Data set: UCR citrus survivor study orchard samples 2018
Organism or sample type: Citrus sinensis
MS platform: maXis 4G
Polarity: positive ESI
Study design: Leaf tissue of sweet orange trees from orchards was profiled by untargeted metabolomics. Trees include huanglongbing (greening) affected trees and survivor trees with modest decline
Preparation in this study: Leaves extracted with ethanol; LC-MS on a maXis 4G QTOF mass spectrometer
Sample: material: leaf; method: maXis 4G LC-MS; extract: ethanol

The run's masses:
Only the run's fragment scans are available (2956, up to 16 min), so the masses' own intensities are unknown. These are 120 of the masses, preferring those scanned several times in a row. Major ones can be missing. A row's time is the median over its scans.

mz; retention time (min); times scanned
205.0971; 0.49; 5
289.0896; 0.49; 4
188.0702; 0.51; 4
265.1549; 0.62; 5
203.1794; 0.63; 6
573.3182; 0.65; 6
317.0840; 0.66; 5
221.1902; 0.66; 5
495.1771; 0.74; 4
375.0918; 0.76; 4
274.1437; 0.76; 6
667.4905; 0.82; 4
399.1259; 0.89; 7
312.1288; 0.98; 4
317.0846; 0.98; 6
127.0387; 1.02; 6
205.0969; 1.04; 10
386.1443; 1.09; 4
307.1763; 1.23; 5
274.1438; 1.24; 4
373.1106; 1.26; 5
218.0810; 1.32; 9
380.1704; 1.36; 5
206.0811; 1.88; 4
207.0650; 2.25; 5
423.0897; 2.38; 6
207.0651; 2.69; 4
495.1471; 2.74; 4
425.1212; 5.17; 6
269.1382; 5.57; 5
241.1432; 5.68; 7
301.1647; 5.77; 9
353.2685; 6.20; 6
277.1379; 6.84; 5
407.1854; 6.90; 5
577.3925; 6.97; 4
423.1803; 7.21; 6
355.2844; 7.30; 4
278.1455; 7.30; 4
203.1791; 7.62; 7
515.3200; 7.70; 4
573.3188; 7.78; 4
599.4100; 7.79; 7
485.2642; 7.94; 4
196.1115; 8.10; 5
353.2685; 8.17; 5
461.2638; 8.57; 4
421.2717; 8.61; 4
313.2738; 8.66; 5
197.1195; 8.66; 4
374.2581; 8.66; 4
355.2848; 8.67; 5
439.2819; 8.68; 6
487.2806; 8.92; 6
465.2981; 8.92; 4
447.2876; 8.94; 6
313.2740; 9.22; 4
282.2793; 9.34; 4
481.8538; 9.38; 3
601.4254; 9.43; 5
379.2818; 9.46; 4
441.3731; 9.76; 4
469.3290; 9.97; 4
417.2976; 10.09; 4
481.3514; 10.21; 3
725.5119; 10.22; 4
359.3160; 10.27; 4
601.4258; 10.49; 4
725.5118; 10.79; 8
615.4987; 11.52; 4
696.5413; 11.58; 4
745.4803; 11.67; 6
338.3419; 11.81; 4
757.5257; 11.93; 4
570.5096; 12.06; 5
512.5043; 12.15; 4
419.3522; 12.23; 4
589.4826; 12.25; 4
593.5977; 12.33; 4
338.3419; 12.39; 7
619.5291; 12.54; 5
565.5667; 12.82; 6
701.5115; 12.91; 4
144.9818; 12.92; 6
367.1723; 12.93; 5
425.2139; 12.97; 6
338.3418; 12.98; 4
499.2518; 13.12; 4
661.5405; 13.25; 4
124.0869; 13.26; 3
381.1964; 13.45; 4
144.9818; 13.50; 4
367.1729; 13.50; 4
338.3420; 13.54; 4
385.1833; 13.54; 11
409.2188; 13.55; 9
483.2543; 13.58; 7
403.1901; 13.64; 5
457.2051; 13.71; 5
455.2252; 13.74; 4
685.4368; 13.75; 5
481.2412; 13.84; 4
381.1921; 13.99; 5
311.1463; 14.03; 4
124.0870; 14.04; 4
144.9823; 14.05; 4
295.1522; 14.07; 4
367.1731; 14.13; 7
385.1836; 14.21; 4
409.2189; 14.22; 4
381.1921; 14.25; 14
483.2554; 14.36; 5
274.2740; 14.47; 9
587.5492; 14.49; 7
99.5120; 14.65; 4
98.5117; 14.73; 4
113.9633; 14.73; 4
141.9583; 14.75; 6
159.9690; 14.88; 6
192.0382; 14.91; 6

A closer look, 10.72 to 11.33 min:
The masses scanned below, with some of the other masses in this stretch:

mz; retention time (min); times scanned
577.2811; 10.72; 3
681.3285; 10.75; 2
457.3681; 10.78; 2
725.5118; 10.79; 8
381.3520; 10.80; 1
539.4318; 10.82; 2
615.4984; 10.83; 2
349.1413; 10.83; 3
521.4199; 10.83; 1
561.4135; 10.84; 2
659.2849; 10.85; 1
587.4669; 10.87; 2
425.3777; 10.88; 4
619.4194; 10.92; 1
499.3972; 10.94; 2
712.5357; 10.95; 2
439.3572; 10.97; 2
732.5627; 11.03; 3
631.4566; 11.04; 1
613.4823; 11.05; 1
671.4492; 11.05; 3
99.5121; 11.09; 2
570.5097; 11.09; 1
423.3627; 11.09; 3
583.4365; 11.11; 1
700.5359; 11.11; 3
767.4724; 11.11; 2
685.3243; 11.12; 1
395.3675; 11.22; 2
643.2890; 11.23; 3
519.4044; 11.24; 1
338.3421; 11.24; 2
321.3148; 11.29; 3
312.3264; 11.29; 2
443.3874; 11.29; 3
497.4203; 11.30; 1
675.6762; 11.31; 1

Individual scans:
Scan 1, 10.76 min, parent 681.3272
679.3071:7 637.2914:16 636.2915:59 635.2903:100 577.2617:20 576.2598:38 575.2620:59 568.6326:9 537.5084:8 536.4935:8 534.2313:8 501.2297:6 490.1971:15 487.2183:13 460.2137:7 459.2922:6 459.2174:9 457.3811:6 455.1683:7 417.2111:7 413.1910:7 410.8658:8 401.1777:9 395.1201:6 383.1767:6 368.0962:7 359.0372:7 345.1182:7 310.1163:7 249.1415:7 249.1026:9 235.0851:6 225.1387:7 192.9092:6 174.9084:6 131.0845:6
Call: Low-mass fragments fit 131.0845 C10H11+.

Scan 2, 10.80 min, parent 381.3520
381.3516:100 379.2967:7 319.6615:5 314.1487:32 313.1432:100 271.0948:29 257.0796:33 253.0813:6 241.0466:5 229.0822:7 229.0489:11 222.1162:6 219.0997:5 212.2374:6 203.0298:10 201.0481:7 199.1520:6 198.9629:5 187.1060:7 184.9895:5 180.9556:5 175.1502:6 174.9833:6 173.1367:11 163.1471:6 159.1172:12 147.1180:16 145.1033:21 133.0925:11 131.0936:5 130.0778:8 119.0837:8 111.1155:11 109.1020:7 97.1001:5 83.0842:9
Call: Best ion formula, uncertain: C28H45+. This scan alone may not settle the call. Much of the strong signal is not assigned to this ion.

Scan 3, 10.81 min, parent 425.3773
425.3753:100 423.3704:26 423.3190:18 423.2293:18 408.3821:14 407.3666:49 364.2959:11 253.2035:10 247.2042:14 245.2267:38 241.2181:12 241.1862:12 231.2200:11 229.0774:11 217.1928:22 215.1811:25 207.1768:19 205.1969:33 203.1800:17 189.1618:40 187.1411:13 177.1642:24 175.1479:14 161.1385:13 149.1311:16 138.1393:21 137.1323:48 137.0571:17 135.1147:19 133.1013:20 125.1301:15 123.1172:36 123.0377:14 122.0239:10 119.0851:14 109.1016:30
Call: Ion formula C30H49O+; adduct and structure open.

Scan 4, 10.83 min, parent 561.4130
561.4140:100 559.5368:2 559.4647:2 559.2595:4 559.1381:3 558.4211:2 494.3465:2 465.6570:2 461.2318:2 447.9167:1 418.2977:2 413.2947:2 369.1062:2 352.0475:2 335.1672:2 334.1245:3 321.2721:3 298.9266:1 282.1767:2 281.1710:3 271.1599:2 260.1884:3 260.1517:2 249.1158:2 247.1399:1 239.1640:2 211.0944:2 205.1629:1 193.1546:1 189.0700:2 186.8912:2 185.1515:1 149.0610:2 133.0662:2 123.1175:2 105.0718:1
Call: Ion formula C32H58NaO6+; adduct and structure open. Another ion of the same compound would help confirm this.

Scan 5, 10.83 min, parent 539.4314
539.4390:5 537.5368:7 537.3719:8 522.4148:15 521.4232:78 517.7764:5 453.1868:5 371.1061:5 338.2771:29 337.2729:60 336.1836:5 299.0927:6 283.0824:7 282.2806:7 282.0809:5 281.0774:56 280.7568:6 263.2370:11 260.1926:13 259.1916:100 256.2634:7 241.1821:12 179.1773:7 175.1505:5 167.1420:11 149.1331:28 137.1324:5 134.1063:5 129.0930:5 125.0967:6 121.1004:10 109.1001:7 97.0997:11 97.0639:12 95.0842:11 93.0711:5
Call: Best ion formula, uncertain: C32H59O6+. This scan alone may not settle the call.

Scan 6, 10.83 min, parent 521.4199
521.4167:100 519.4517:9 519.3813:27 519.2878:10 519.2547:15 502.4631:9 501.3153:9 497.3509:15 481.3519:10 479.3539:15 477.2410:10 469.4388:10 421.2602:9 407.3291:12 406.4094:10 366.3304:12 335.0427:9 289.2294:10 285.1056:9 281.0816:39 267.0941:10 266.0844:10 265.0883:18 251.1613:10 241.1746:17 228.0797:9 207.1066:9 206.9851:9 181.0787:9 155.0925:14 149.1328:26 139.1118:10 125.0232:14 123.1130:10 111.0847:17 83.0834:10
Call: Best ion formula, uncertain: C32H57O5+. This scan alone may not settle the call.

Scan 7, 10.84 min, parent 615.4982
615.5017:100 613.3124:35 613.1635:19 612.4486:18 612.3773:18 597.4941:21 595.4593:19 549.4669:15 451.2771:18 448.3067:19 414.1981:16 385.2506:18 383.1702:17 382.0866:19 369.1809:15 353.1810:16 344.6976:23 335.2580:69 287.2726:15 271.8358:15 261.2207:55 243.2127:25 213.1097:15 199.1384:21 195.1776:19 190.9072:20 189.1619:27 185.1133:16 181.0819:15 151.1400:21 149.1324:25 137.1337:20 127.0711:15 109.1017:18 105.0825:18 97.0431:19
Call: Low-mass fragments fit 149.1324 C11H17+, 109.1017 C8H13+.

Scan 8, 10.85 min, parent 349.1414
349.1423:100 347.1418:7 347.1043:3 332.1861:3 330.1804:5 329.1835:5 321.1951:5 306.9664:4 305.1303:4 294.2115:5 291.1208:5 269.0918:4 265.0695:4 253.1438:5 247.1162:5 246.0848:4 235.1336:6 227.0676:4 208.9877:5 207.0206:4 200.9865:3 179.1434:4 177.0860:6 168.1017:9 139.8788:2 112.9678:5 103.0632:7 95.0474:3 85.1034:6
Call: Ion formula C20H22NaO4+; adduct and structure open. Another ion of the same compound would help confirm this.

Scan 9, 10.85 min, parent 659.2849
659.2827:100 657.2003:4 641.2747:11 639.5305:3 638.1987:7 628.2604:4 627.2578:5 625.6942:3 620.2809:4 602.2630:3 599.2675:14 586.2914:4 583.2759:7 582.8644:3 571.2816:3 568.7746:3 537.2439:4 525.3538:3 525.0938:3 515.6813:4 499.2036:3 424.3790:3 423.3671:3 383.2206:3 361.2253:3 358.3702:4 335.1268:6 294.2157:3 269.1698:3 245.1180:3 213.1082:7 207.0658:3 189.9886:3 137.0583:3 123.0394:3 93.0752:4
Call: Best ion formula, uncertain: C36H44NaO10+. This scan alone may not settle the call.

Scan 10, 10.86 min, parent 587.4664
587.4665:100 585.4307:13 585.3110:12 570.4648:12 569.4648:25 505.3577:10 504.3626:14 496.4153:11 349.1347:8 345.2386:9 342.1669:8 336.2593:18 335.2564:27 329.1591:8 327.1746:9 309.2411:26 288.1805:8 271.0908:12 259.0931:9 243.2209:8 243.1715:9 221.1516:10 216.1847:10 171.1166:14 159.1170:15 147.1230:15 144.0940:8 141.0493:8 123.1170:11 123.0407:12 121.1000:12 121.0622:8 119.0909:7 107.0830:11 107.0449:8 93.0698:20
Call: Best ion formula, uncertain: C37H63O5+.

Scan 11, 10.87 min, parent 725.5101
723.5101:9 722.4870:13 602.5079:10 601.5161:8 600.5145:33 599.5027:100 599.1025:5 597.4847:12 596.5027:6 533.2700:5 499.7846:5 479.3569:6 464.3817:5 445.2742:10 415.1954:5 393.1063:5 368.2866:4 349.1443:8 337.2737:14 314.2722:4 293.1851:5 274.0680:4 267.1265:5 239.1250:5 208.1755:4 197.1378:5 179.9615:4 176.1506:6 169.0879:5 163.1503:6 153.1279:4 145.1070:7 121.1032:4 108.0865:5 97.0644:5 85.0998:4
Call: Likely CCCCCC=CCC=CCCCCCCCC(=O)OCC(COP(=O)(O)OCC)OC(=O)CCCCCCCC=CCC=CCCCCC or a close isomer (C41H73O8P, [M+H]+). Likely class: Glycerophospholipids.
Possible structures for C41H73O8P [M+H]+ (probability):
  CCCCCC=CCC=CCCCCCCCC(=O)OCC(COP(=O)(O)OCC)OC(=O)CCCCCCCC=CCC=CCCCCC: 0.18
  CCC=CCC=CCC=CCCCCCCCCCC(=O)OC(COC(=O)CCCCCCCC=CCCCCCC)COP(=O)(O)OCC: 0.13
  CCCCC=CCCCCCCCC(=O)OCC(COP(=O)(O)OCC)OC(=O)CCCCCCCCC=CCC=CCC=CCCCCC: 0.07
  CCCC=CCC=CCCCCCCCC(=O)OCC(COP(=O)(O)OCC)OC(=O)CCCCCCCCCC=CCC=CCCCCC: 0.05
  CCC=CCC=CCC=CCCCCCC(=O)OC(COC(=O)CCCCCCCCCC=CCCCCCCCC)COP(=O)(O)OCC: 0.05
  none of these: 0.52
Peak formulas, by exact mass:
  97.0644: C6H9O+
  153.1279: C10H17O+
  337.2737: C21H37O3+
  599.5027: C39H67O4+

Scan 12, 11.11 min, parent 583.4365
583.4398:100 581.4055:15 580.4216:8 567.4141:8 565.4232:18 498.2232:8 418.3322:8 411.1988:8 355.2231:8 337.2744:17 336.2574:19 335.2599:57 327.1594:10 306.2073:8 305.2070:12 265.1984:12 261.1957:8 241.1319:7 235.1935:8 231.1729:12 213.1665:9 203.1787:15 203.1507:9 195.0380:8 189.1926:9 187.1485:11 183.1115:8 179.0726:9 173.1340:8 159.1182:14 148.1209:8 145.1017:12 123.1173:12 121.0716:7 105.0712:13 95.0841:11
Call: Losses from the precursor: H2O to 565.4232. Low-mass fragments fit 145.1017 C11H13+, 123.1173 C9H15+.

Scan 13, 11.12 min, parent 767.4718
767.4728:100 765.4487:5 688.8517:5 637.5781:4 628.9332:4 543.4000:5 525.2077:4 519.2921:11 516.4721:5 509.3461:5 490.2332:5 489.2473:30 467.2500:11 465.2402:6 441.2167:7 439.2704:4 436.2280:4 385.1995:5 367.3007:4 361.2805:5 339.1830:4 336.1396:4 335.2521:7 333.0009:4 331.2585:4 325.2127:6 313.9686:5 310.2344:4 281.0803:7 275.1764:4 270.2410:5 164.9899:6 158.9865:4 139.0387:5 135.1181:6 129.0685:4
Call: Low-mass fragments fit 139.0387 C7H7O3+.

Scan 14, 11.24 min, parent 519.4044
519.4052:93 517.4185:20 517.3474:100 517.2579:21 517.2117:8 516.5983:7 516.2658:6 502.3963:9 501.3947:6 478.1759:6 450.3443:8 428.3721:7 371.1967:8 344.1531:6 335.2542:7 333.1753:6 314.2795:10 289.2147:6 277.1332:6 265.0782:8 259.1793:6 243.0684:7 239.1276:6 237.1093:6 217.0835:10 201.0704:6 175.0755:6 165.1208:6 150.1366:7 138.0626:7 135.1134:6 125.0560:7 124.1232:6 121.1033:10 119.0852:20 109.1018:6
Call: Best ion formula, uncertain: C32H55O5+. This scan alone may not settle the call.

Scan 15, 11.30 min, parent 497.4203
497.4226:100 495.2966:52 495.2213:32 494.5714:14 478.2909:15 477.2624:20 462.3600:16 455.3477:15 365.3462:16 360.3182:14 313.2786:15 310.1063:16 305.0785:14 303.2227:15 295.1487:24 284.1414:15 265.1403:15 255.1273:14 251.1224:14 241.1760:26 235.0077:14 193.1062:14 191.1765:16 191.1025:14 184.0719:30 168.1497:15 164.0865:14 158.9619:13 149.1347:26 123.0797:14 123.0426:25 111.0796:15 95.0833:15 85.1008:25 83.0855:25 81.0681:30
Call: Low-mass fragments fit 85.1008 C6H13+, 83.0855 C6H11+.

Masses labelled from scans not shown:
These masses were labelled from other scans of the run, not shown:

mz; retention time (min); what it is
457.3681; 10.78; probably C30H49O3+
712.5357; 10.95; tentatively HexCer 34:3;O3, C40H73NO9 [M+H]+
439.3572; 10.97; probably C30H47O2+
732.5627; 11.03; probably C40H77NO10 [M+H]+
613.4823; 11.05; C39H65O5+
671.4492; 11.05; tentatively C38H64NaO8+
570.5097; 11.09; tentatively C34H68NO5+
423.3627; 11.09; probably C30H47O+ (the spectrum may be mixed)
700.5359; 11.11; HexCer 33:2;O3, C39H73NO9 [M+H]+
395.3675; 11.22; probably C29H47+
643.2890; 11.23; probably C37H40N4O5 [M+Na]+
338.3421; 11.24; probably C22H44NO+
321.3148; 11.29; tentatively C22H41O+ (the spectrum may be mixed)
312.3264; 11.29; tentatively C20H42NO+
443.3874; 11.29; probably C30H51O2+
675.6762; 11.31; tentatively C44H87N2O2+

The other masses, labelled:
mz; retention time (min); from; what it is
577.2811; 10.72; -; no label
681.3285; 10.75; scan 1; no label
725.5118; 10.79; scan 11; likely CCCCCC=CCC=CCCCCCCCC(=O)OCC(COP(=O)(O)OCC)OC(=O)CCCCCCCC=CCC=CCCCCC or an isomer, C41H73O8P [M+H]+
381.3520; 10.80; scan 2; tentatively C28H45+ (the spectrum may be mixed)
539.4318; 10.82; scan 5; tentatively C32H59O6+
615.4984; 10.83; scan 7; no label
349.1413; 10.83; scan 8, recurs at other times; probably C20H22NaO4+ (perhaps background, or a peak's tail)
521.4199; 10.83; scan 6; tentatively C32H57O5+
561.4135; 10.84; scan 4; probably C32H58NaO6+
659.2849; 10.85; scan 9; tentatively C36H44NaO10+
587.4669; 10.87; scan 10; tentatively C37H63O5+
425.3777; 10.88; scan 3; probably C30H49O+
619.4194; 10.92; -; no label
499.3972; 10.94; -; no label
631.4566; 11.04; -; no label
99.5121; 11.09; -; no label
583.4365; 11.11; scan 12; no label
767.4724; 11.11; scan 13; no label
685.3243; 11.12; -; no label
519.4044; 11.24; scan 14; tentatively C32H55O5+
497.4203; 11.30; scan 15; no label